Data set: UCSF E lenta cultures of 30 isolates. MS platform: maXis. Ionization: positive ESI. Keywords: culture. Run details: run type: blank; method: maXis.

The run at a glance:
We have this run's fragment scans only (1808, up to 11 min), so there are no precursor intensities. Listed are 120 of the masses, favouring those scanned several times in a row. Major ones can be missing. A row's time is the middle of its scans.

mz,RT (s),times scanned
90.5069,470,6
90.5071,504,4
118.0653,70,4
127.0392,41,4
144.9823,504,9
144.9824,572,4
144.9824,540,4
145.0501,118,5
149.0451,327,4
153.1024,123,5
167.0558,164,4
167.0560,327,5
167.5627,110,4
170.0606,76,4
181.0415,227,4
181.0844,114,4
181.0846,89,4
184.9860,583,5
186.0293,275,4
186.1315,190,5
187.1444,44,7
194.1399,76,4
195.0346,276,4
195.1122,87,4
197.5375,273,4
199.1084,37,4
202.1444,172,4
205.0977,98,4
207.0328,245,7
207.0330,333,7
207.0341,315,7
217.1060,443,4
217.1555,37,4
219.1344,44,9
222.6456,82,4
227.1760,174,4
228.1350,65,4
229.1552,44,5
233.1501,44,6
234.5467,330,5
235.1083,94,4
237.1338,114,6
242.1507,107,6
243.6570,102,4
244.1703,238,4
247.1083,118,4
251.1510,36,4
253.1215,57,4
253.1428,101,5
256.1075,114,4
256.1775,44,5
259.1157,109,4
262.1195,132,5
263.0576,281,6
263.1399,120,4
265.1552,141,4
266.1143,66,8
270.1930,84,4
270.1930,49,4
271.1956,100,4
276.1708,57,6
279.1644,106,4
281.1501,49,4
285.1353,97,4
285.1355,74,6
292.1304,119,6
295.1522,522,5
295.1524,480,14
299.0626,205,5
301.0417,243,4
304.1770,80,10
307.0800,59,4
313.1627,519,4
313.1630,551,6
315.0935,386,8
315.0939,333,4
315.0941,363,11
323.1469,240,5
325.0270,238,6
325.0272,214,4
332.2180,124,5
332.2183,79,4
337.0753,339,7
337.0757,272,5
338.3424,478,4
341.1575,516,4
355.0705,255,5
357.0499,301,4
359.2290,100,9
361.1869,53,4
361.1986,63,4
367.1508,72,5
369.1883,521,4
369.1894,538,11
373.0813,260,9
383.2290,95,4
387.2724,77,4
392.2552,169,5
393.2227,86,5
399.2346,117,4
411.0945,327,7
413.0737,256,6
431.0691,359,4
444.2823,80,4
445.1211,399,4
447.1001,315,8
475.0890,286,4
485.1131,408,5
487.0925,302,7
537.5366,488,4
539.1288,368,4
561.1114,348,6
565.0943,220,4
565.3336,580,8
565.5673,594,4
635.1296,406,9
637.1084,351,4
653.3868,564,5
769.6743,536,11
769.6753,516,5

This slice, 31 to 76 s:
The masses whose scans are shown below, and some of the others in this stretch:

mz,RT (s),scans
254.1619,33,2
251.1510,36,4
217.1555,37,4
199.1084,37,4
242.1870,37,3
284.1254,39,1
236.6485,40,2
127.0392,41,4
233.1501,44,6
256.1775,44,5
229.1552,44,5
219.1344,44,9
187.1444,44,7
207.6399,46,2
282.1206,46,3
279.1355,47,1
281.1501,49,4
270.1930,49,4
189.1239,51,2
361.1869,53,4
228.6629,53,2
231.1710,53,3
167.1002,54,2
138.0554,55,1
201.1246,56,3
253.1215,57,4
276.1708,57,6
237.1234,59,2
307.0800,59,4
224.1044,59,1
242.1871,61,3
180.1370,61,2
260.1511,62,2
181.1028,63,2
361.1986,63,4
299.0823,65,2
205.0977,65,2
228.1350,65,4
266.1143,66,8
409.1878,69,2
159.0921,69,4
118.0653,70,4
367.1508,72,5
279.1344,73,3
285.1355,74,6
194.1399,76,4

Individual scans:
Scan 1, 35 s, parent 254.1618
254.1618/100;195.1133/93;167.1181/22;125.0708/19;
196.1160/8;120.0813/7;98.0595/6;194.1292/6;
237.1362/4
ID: Ion formula C11H20N5O2+; adduct and structure open. Confidence 1.00.
Annotated peaks:
254.1618: C11H20N5O2+ (precursor)
237.1362: C11H17N4O2+ (loss of NH3)
195.1133: C10H15N2O2+ (loss of CH5N3)
194.1292: C10H16N3O+ (loss of CH4N2O)
167.1181: C9H15N2O+ (loss of C2H5N3O)
125.0708: C6H9N2O+ (loss of C5H11N3O)
120.0813: C8H10N+ (loss of C3H10N4O2)
98.0595: C5H8NO+ (loss of C6H12N4O)

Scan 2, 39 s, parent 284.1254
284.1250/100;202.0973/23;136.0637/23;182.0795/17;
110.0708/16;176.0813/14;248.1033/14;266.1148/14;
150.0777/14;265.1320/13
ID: Ion formula C12H18N3O5+; adduct and structure open. This ion alone may not settle the call. Confidence 0.93.
Annotated peaks:
284.1250: C12H18N3O5+ (precursor)
266.1148: C12H16N3O4+ (loss of H2O)
248.1033: C12H14N3O3+ (loss of 2 H2O)
202.0973: C11H12N3O+
176.0813: C9H10N3O+ (loss of C3H8O4)
136.0637: C7H8N2O+•
110.0708: C5H8N3+ (loss of C7H10O5)

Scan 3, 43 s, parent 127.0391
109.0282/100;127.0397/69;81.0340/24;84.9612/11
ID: Ion formula C6H7O3+; adduct and structure open. Confidence 1.00.
Annotated peaks:
127.0397: C6H7O3+ (precursor)
109.0282: C6H5O2+ (loss of H2O)
81.0340: C5H5O+ (loss of CH2O2)

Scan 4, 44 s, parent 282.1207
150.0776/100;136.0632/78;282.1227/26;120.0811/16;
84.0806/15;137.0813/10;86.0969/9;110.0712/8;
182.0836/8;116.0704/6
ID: Ion formula C11H16N5O4+; adduct and structure open. Confidence 1.00.
Annotated peaks:
282.1227: C11H16N5O4+ (precursor)
150.0776: C6H8N5+ (loss of C5H8O4)
137.0813: C5H13O4+ (loss of C6H3N5)
136.0632: C7H8N2O+•
120.0811: C8H10N+ (loss of C3H6N4O4)
116.0704: C5H10NO2+ (loss of C6H6N4O2)
110.0712: C5H8N3+ (loss of C6H8N2O4)
86.0969: C5H12N+ (loss of C6H4N4O4)
84.0806: C5H10N+ (loss of C6H6N4O4)

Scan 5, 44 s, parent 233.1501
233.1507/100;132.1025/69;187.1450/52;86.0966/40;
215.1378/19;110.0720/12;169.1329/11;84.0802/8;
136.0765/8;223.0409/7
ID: C10H21N2O4+; most likely C10H20N2O4 as [M+H]+. No structure assigned. Confidence 0.95.
Possible structures for C10H20N2O4 [M+H]+ (probability):
Threonylleucine, CC(C)CC(NC(=O)C(N)C(C)O)C(=O)O 0.06
Thr-Ile, CCC(C)C(NC(=O)C(N)C(C)O)C(=O)O 0.04
other 0.90
Annotated peaks:
233.1507: C10H21N2O4+ (precursor)
187.1450: C9H19N2O2+ (loss of CH2O2)
169.1329: C9H17N2O+ (loss of CH2O2 + H2O)
136.0765: C8H10NO+
132.1025: C6H14NO2+ (loss of C4H7NO2)
86.0966: C5H12N+ (loss of C5H9NO4)
84.0802: C5H10N+ (loss of C5H11NO4)

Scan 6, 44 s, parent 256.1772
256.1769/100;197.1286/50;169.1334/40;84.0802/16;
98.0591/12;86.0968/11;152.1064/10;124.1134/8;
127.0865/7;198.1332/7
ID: C11H22N5O2+; most likely C11H21N5O2 as [M+H]+. No structure assigned. Confidence 0.91. Likely class: Carboxylic acids and derivatives.
Possible structures for C11H21N5O2 [M+H]+ (probability):
CC(C)C1NC(=O)C(CCCNC(=N)N)NC1=O (in silico) 0.11
other 0.89
Annotated peaks:
256.1769: C11H22N5O2+ (precursor)
197.1286: C10H17N2O2+ (loss of CH5N3)
169.1334: C9H17N2O+ (loss of C2H5N3O)
152.1064: C9H14NO+ (loss of C2H8N4O)
127.0865: C6H11N2O+ (loss of C5H11N3O)
86.0968: C5H12N+ (loss of C6H10N4O2)
84.0802: C5H10N+ (loss of C6H12N4O2)

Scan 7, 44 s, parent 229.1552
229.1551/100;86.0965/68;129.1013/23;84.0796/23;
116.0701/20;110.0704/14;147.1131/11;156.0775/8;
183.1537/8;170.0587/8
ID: C11H21N2O3+; most likely C11H20N2O3 as [M+H]+. No structure assigned. Confidence 0.91. Likely class: Carboxylic acids and derivatives.
Annotated peaks:
229.1551: C11H21N2O3+ (precursor)
147.1131: C6H15N2O2+ (loss of C5H6O)
116.0701: C5H10NO2+ (loss of C6H11NO)
86.0965: C5H12N+ (loss of C6H9NO3)

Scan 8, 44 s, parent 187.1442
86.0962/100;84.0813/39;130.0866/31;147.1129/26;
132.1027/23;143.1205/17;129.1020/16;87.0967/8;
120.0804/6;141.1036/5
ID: Ion formula C9H19N2O2+; adduct and structure open. Confidence 0.97.
Annotated peaks:
147.1129: C6H15N2O2+ (loss of C3H4)
132.1027: C6H14NO2+ (loss of C3H5N)
130.0866: C6H12NO2+ (loss of C3H7N)
129.1020: C6H13N2O+ (loss of C3H6O)
120.0804: C8H10N+
86.0962: C5H12N+ (loss of C4H7NO2)
84.0813: C5H10N+ (loss of C4H9NO2)

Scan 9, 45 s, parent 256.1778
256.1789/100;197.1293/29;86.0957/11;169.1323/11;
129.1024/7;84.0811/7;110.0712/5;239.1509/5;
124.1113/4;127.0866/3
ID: C11H22N5O2+; most likely C11H21N5O2 as [M+H]+. No structure assigned. Confidence 0.90.
Possible structures for C11H21N5O2 [M+H]+ (probability):
CC(C)C1NC(=O)C(CCCNC(=N)N)NC1=O (in silico) 0.11
other 0.89
Annotated peaks:
256.1789: C11H22N5O2+ (precursor)
239.1509: C11H19N4O2+ (loss of NH3)
197.1293: C10H17N2O2+ (loss of CH5N3)
129.1024: C6H13N2O+ (loss of C5H9N3O)
127.0866: C6H11N2O+ (loss of C5H11N3O)
124.1113: C8H14N+ (loss of C3H8N4O2)
110.0712: C5H8N3+ (loss of C6H14N2O2)
86.0957: C5H12N+ (loss of C6H10N4O2)
84.0811: C5H10N+ (loss of C6H12N4O2)

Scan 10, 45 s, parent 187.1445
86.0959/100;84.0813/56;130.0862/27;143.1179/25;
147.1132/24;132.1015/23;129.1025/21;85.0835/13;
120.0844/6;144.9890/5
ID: Ion formula C9H19N2O2+; adduct and structure open. Confidence 0.97.
Annotated peaks:
147.1132: C6H15N2O2+ (loss of C3H4)
143.1179: C7H15N2O+ (loss of C2H4O)
132.1015: C6H14NO2+ (loss of C3H5N)
130.0862: C6H12NO2+ (loss of C3H7N)
129.1025: C6H13N2O+ (loss of C3H6O)
86.0959: C5H12N+ (loss of C4H7NO2)
84.0813: C5H10N+ (loss of C4H9NO2)

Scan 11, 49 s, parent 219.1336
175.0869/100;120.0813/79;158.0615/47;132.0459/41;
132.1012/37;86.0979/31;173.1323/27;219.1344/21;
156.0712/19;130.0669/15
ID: Ion formula C9H19N2O4+; adduct and structure open. This scan alone may not settle the call. Much of the strong signal is not assigned to this ion.

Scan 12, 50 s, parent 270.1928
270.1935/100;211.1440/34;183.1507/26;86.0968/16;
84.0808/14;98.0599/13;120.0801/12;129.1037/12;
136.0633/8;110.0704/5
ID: C12H24N5O2+; most likely C12H23N5O2 as [M+H]+. No structure assigned. Confidence 0.91.
Possible structures for C12H23N5O2 [M+H]+ (probability):
cyclo(L-Leu-Arg), CC(C)CC1NC(=O)C(CCCNC(=N)N)NC1=O 0.49
CCC(C)C1NC(=O)C(CCCNC(=N)N)NC1=O (in silico) 0.08
other 0.43
Annotated peaks:
270.1935: C12H24N5O2+ (precursor)
211.1440: C11H19N2O2+ (loss of CH5N3)
136.0633: C7H8N2O+•
120.0801: C8H10N+ (loss of C4H14N4O2)
98.0599: C5H8NO+ (loss of C7H16N4O)
86.0968: C5H12N+ (loss of C7H12N4O2)
84.0808: C5H10N+ (loss of C7H14N4O2)

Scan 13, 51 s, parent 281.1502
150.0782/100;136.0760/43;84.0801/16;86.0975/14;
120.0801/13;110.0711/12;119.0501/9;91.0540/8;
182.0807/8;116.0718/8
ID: Tentative composition C14H21N2O4+. Confidence 0.53.
Possible structures for C14H20N2O4 [M+H]+ (probability):
Val-Tyr, CC(C)C(N)C(=O)NC(Cc1ccc(O)cc1)C(=O)O 0.08
Tyrosyl-Valine, CC(C)C(NC(=O)C(N)Cc1ccc(O)cc1)C(=O)O 0.03
other 0.89
Annotated peaks:
182.0807: C9H12NO3+ (loss of C5H9NO)
150.0782: C8H10N2O+•
136.0760: C8H10NO+ (loss of C6H11NO3)
120.0801: C8H10N+ (loss of C6H11NO4)
119.0501: C8H7O+ (loss of C6H14N2O3)
116.0718: C5H10NO2+ (loss of C9H11NO2)
91.0540: C7H7+ (loss of C7H14N2O4)
86.0975: C5H12N+ (loss of C9H9NO4)
84.0801: C5H10N+ (loss of C9H11NO4)

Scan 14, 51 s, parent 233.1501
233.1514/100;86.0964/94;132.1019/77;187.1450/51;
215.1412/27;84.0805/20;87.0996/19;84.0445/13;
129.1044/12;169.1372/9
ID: C10H21N2O4+; most likely C10H20N2O4 as [M+H]+. No structure assigned. Confidence 0.97.
Possible structures for C10H20N2O4 [M+H]+ (probability):
Threonylleucine, CC(C)CC(NC(=O)C(N)C(C)O)C(=O)O 0.06
Thr-Ile, CCC(C)C(NC(=O)C(N)C(C)O)C(=O)O 0.04
other 0.90
Annotated peaks:
233.1514: C10H21N2O4+ (precursor)
187.1450: C9H19N2O2+ (loss of CH2O2)
132.1019: C6H14NO2+ (loss of C4H7NO2)
86.0964: C5H12N+ (loss of C5H9NO4)
84.0805: C5H10N+ (loss of C5H11NO4)
84.0445: C4H6NO+ (loss of C6H15NO3)

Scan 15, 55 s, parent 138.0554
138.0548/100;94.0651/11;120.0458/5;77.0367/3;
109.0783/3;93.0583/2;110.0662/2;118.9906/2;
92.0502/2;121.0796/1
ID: Ion formula C7H8NO2+; adduct and structure open.

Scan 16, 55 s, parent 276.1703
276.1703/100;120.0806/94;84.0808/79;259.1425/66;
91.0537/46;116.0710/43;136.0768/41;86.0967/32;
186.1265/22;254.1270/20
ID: Ion formula C15H22N3O2+; adduct and structure open. Confidence 1.00.
Possible structures for C15H21N3O2 [M+H]+ (probability):
3-(4-aminobutyl)-6-benzylpiperazine-2,5-dione, NCCCCC1NC(=O)C(Cc2ccccc2)NC1=O 0.41
other 0.59
Annotated peaks:
276.1703: C15H22N3O2+ (precursor)
136.0768: C8H10NO+ (loss of C7H12N2O)
120.0806: C8H10N+ (loss of C7H12N2O2)
116.0710: C5H10NO2+ (loss of C10H12N2)
91.0537: C7H7+ (loss of C8H15N3O2)
86.0967: C5H12N+ (loss of C10H10N2O2)
84.0808: C5H10N+ (loss of C10H12N2O2)

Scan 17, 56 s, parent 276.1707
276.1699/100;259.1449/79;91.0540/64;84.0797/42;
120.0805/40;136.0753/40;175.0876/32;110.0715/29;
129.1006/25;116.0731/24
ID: Ion formula C15H22N3O2+; adduct and structure open. Confidence 1.00.
Possible structures for C15H21N3O2 [M+H]+ (probability):
3-(4-aminobutyl)-6-benzylpiperazine-2,5-dione, NCCCCC1NC(=O)C(Cc2ccccc2)NC1=O 0.41
other 0.59
Annotated peaks:
276.1699: C15H22N3O2+ (precursor)
259.1449: C15H19N2O2+ (loss of NH3)
175.0876: C10H11N2O+ (loss of C5H11NO)
136.0753: C8H10NO+ (loss of C7H12N2O)
120.0805: C8H10N+ (loss of C7H12N2O2)
110.0715: C5H8N3+ (loss of C10H14O2)
91.0540: C7H7+ (loss of C8H15N3O2)

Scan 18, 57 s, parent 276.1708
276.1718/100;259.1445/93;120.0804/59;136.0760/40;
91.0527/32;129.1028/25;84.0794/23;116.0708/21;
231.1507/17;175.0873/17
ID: Ion formula C15H22N3O2+; adduct and structure open. Confidence 1.00.
Possible structures for C15H21N3O2 [M+H]+ (probability):
3-(4-aminobutyl)-6-benzylpiperazine-2,5-dione, NCCCCC1NC(=O)C(Cc2ccccc2)NC1=O 0.41
other 0.59
Annotated peaks:
276.1718: C15H22N3O2+ (precursor)
259.1445: C15H19N2O2+ (loss of NH3)
231.1507: C14H19N2O+ (loss of CH3NO)
175.0873: C10H11N2O+ (loss of C5H11NO)
136.0760: C8H10NO+ (loss of C7H12N2O)
129.1028: C6H13N2O+ (loss of C9H9NO)
120.0804: C8H10N+ (loss of C7H12N2O2)
116.0708: C5H10NO2+ (loss of C10H12N2)

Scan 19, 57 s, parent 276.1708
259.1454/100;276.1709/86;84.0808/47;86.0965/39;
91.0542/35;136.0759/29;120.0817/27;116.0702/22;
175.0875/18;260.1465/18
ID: Ion formula C15H22N3O2+; adduct and structure open. Confidence 1.00.
Possible structures for C15H21N3O2 [M+H]+ (probability):
3-(4-aminobutyl)-6-benzylpiperazine-2,5-dione, NCCCCC1NC(=O)C(Cc2ccccc2)NC1=O 0.41
other 0.59
Annotated peaks:
276.1709: C15H22N3O2+ (precursor)
259.1454: C15H19N2O2+ (loss of NH3)
175.0875: C10H11N2O+ (loss of C5H11NO)
136.0759: C8H10NO+ (loss of C7H12N2O)
120.0817: C8H10N+ (loss of C7H12N2O2)
116.0702: C5H10NO2+ (loss of C10H12N2)
91.0542: C7H7+ (loss of C8H15N3O2)
86.0965: C5H12N+ (loss of C10H10N2O2)
84.0808: C5H10N+ (loss of C10H12N2O2)

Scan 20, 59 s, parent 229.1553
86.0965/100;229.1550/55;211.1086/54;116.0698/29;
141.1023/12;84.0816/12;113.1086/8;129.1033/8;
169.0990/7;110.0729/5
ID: C11H21N2O3+; most likely C11H20N2O3 as [M+H]+. No structure assigned. Confidence 0.92.
Annotated peaks:
229.1550: C11H21N2O3+ (precursor)
141.1023: C7H13N2O+ (loss of C4H8O2)
129.1033: C6H13N2O+ (loss of C5H8O2)
116.0698: C5H10NO2+ (loss of C6H11NO)
113.1086: C6H13N2+ (loss of C5H8O3)
86.0965: C5H12N+ (loss of C6H9NO3)
84.0816: C5H10N+ (loss of C6H11NO3)

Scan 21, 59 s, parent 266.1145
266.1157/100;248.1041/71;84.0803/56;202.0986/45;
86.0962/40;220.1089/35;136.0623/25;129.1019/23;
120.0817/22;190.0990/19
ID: C12H16N3O4+; most likely C12H15N3O4 as [M+H]+. No structure assigned. Confidence 0.81.
Annotated peaks:
266.1157: C12H16N3O4+ (precursor)
248.1041: C12H14N3O3+ (loss of H2O)
220.1089: C11H14N3O2+ (loss of CH2O2)
202.0986: C11H12N3O+ (loss of CH2O2 + H2O)
129.1019: C6H13N2O+ (loss of C6H3NO3)
120.0817: C8H10N+ (loss of C4H6N2O4)
86.0962: C5H12N+ (loss of C7H4N2O4)
84.0803: C5H10N+ (loss of C7H6N2O4)

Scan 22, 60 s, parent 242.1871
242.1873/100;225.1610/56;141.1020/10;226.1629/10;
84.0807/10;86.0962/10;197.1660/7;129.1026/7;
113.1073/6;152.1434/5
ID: Ion formula C12H24N3O2+; adduct and structure open. Confidence 0.96.
Annotated peaks:
242.1873: C12H24N3O2+ (precursor)
225.1610: C12H21N2O2+ (loss of NH3)
197.1660: C11H21N2O+ (loss of CH3NO)
152.1434: C10H18N+ (loss of C2H6N2O2)
141.1020: C7H13N2O+ (loss of C5H11NO)
129.1026: C6H13N2O+ (loss of C6H11NO)
113.1073: C6H13N2+ (loss of C6H11NO2)
86.0962: C5H12N+ (loss of C7H12N2O2)
84.0807: C5H10N+ (loss of C7H14N2O2)

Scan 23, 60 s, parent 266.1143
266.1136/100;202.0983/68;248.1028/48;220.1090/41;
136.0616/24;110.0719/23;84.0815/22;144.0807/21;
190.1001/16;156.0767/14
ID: C12H16N3O4+; most likely C12H15N3O4 as [M+H]+. No structure assigned. Confidence 0.84.
Annotated peaks:
266.1136: C12H16N3O4+ (precursor)
248.1028: C12H14N3O3+ (loss of H2O)
220.1090: C11H14N3O2+ (loss of CH2O2)
202.0983: C11H12N3O+ (loss of CH2O2 + H2O)
156.0767: C6H10N3O2+ (loss of C6H6O2)
144.0807: C10H10N+ (loss of C2H6N2O4)
136.0616: C4H10NO4+ (loss of C8H6N2)
110.0719: C5H8N3+ (loss of C7H8O4)
84.0815: C5H10N+ (loss of C7H6N2O4)

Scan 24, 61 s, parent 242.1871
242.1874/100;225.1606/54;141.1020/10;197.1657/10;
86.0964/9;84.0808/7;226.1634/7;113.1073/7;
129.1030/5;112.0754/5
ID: Ion formula C12H24N3O2+; adduct and structure open. Confidence 0.96.
Annotated peaks:
242.1874: C12H24N3O2+ (precursor)
225.1606: C12H21N2O2+ (loss of NH3)
197.1657: C11H21N2O+ (loss of CH3NO)
141.1020: C7H13N2O+ (loss of C5H11NO)
129.1030: C6H13N2O+ (loss of C6H11NO)
113.1073: C6H13N2+ (loss of C6H11NO2)
112.0754: C6H10NO+ (loss of C6H14N2O)
86.0964: C5H12N+ (loss of C7H12N2O2)
84.0808: C5H10N+ (loss of C7H14N2O2)

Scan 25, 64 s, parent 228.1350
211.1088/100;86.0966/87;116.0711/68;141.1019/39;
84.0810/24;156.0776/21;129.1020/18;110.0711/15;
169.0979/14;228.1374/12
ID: C10H18N3O3+; most likely C10H17N3O3 as [M+H]+. No structure assigned. Confidence 0.91.
Possible structures for C10H17N3O3 [M+H]+ (probability):
CC(C)CC1NC(=O)C(CC(N)=O)NC1=O 0.30
Cordycedipeptide A, CCC(C)C1NC(=O)C(CC(N)=O)NC1=O 0.12
other 0.58
Annotated peaks:
228.1374: C10H18N3O3+ (precursor)
211.1088: C10H15N2O3+ (loss of NH3)
169.0979: C8H13N2O2+ (loss of C2H5NO)
156.0776: C6H10N3O2+ (loss of C4H8O)
141.1019: C7H13N2O+ (loss of C3H5NO2)
129.1020: C6H13N2O+ (loss of C4H5NO2)
116.0711: C5H10NO2+ (loss of C5H8N2O)
110.0711: C5H8N3+ (loss of C5H10O3)
86.0966: C5H12N+ (loss of C5H6N2O3)
84.0810: C5H10N+ (loss of C5H8N2O3)

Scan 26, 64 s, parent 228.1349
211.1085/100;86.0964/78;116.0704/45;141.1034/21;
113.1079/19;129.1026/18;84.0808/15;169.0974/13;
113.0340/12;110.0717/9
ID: C10H18N3O3+; most likely C10H17N3O3 as [M+H]+. No structure assigned. Confidence 0.91.
Possible structures for C10H17N3O3 [M+H]+ (probability):
CC(C)CC1NC(=O)C(CC(N)=O)NC1=O 0.30
Cordycedipeptide A, CCC(C)C1NC(=O)C(CC(N)=O)NC1=O 0.12
other 0.58
Annotated peaks:
211.1085: C10H15N2O3+ (loss of NH3)
169.0974: C8H13N2O2+ (loss of C2H5NO)
141.1034: C7H13N2O+ (loss of C3H5NO2)
129.1026: C6H13N2O+ (loss of C4H5NO2)
116.0704: C5H10NO2+ (loss of C5H8N2O)
113.1079: C6H13N2+ (loss of C4H5NO3)
113.0340: C4H5N2O2+ (loss of C6H13NO)
110.0717: C5H8N3+ (loss of C5H10O3)
86.0964: C5H12N+ (loss of C5H6N2O3)
84.0808: C5H10N+ (loss of C5H8N2O3)

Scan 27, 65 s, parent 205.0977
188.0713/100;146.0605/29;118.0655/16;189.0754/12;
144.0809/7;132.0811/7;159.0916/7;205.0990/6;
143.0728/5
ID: [M+H]+ of Tryptophan (C11H12N2O2); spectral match. c1ccc2[nH]cc(CC(N)C(=O)O)c2c1 The spectrum does not separate it from O=C(O)CNCc1c[nH]c2ccccc12.
Annotated peaks:
205.0990: C11H13N2O2+ (precursor)
188.0713: C11H10NO2+ (loss of NH3)
159.0916: C10H11N2+ (loss of CH2O2)
146.0605: C9H8NO+ (loss of C2H5NO)
144.0809: C10H10N+ (loss of CH3NO2)
132.0811: C9H10N+ (loss of C2H3NO2)
118.0655: C8H8N+ (loss of C3H5NO2)

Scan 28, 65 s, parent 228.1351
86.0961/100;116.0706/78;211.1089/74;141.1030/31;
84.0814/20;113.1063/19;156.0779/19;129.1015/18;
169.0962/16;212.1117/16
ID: C10H18N3O3+; most likely C10H17N3O3 as [M+H]+. No structure assigned. Confidence 0.91.
Possible structures for C10H17N3O3 [M+H]+ (probability):
CC(C)CC1NC(=O)C(CC(N)=O)NC1=O 0.30
Cordycedipeptide A, CCC(C)C1NC(=O)C(CC(N)=O)NC1=O 0.12
other 0.58
Annotated peaks:
211.1089: C10H15N2O3+ (loss of NH3)
156.0779: C6H10N3O2+ (loss of C4H8O)
141.1030: C7H13N2O+ (loss of C3H5NO2)
129.1015: C6H13N2O+ (loss of C4H5NO2)
116.0706: C5H10NO2+ (loss of C5H8N2O)
86.0961: C5H12N+ (loss of C5H6N2O3)
84.0814: C5H10N+ (loss of C5H8N2O3)

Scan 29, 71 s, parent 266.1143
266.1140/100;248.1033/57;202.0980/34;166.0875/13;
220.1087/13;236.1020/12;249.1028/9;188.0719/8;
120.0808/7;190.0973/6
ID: C12H16N3O4+; most likely C12H15N3O4 as [M+H]+. No structure assigned. Confidence 0.86.
Annotated peaks:
266.1140: C12H16N3O4+ (precursor)
248.1033: C12H14N3O3+ (loss of H2O)
236.1020: C11H14N3O3+ (loss of CH2O)
220.1087: C11H14N3O2+ (loss of CH2O2)
202.0980: C11H12N3O+ (loss of CH2O2 + H2O)
190.0973: C10H12N3O+ (loss of C2H4O3)
188.0719: C11H10NO2+ (loss of CH6N2O2)
166.0875: C9H12NO2+ (loss of C3H4N2O2)
120.0808: C8H10N+ (loss of C4H6N2O4)

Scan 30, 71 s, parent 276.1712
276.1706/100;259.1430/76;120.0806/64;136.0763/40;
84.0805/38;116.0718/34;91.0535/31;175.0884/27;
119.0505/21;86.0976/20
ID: Ion formula C15H22N3O2+; adduct and structure open. Confidence 0.99. Likely class: Carboxylic acids and derivatives.
Possible structures for C15H21N3O2 [M+H]+ (probability):
3-(4-aminobutyl)-6-benzylpiperazine-2,5-dione, NCCCCC1NC(=O)C(Cc2ccccc2)NC1=O 0.21
CC(C)C1(C)N=C(C(N)Cc2ccc(O)cc2)NC1=O 0.06
other 0.73
Annotated peaks:
276.1706: C15H22N3O2+ (precursor)
259.1430: C15H19N2O2+ (loss of NH3)
136.0763: C8H10NO+ (loss of C7H12N2O)
120.0806: C8H10N+ (loss of C7H12N2O2)
116.0718: C5H10NO2+ (loss of C10H12N2)
91.0535: C7H7+ (loss of C8H15N3O2)
84.0805: C5H10N+ (loss of C10H12N2O2)

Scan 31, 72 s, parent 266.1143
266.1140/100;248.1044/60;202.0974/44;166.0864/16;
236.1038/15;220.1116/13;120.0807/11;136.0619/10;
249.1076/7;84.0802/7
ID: C12H16N3O4+; most likely C12H15N3O4 as [M+H]+. No structure assigned. Confidence 0.87.
Annotated peaks:
266.1140: C12H16N3O4+ (precursor)
248.1044: C12H14N3O3+ (loss of H2O)
236.1038: C11H14N3O3+ (loss of CH2O)
202.0974: C11H12N3O+ (loss of CH2O2 + H2O)
166.0864: C9H12NO2+ (loss of C3H4N2O2)
120.0807: C8H10N+ (loss of C4H6N2O4)
84.0802: C5H10N+ (loss of C7H6N2O4)

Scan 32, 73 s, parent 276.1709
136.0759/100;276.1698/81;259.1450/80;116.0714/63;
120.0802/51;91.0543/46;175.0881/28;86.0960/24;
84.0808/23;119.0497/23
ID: Ion formula C15H22N3O2+; adduct and structure open. Confidence 0.99. Likely class: Carboxylic acids and derivatives.
Possible structures for C15H21N3O2 [M+H]+ (probability):
3-(4-aminobutyl)-6-benzylpiperazine-2,5-dione, NCCCCC1NC(=O)C(Cc2ccccc2)NC1=O 0.22
CC(C)C1(C)N=C(C(N)Cc2ccc(O)cc2)NC1=O 0.06
other 0.72
Annotated peaks:
276.1698: C15H22N3O2+ (precursor)
259.1450: C15H19N2O2+ (loss of NH3)
136.0759: C8H10NO+ (loss of C7H12N2O)
120.0802: C8H10N+ (loss of C7H12N2O2)
119.0497: C8H7O+ (loss of C7H15N3O)
116.0714: C5H10NO2+ (loss of C10H12N2)
91.0543: C7H7+ (loss of C8H15N3O2)
86.0960: C5H12N+ (loss of C10H10N2O2)
84.0808: C5H10N+ (loss of C10H12N2O2)

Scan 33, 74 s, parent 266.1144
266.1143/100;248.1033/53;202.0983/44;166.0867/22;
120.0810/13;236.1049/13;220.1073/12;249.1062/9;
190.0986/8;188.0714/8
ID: C12H16N3O4+; most likely C12H15N3O4 as [M+H]+. No structure assigned. Confidence 0.86.
Annotated peaks:
266.1143: C12H16N3O4+ (precursor)
248.1033: C12H14N3O3+ (loss of H2O)
236.1049: C11H14N3O3+ (loss of CH2O)
220.1073: C11H14N3O2+ (loss of CH2O2)
202.0983: C11H12N3O+ (loss of CH2O2 + H2O)
190.0986: C10H12N3O+ (loss of C2H4O3)
188.0714: C11H10NO2+ (loss of CH6N2O2)
166.0867: C9H12NO2+ (loss of C3H4N2O2)
120.0810: C8H10N+ (loss of C4H6N2O4)

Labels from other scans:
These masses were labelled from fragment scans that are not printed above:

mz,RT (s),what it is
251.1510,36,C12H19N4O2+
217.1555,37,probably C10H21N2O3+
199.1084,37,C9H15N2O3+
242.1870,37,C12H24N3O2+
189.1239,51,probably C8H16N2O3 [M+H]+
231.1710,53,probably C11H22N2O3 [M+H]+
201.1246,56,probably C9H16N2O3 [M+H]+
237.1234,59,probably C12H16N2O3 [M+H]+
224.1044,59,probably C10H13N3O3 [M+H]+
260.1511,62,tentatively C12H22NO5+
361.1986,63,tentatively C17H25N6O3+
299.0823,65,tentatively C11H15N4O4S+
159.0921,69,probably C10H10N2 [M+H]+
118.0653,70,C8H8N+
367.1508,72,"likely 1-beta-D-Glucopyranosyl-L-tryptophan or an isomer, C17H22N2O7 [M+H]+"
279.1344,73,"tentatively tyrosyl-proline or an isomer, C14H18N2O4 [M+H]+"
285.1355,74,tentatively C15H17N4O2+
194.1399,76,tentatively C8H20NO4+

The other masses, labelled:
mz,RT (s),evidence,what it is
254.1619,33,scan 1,C11H20N5O2+
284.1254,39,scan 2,probably C12H18N3O5+
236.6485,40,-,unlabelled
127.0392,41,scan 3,C6H7O3+
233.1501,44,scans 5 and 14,probably C10H20N2O4 [M+H]+
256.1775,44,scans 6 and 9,probably C11H21N5O2 [M+H]+
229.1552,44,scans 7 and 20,probably C11H20N2O3 [M+H]+
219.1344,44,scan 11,probably C9H19N2O4+ (the spectrum may be mixed)
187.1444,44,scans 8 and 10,C9H19N2O2+
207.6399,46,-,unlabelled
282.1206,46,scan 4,C11H16N5O4+
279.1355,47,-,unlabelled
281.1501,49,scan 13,tentatively C14H21N2O4+
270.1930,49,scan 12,probably C12H23N5O2 [M+H]+
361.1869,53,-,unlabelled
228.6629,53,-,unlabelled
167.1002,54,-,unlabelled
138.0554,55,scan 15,probably C7H8NO2+
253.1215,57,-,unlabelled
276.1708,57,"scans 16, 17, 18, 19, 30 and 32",C15H22N3O2+
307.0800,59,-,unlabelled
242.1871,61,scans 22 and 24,C12H24N3O2+
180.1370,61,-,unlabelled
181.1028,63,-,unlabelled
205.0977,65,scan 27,"putatively Tryptophan or an isomer, C11H12N2O2 [M+H]+"
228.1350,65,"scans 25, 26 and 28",probably C10H17N3O3 [M+H]+
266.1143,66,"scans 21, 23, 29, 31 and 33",probably C12H15N3O4 [M+H]+
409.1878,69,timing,probably [2M+H]+ of the molecule that gives 205.0977 (putatively Tryptophan or an isomer)

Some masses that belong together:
- At 65 s, 2 masses probably come from one molecule, putatively Tryptophan or an isomer (C11H12N2O2): 205.0977 [M+H]+ and 409.1878 [2M+H]+.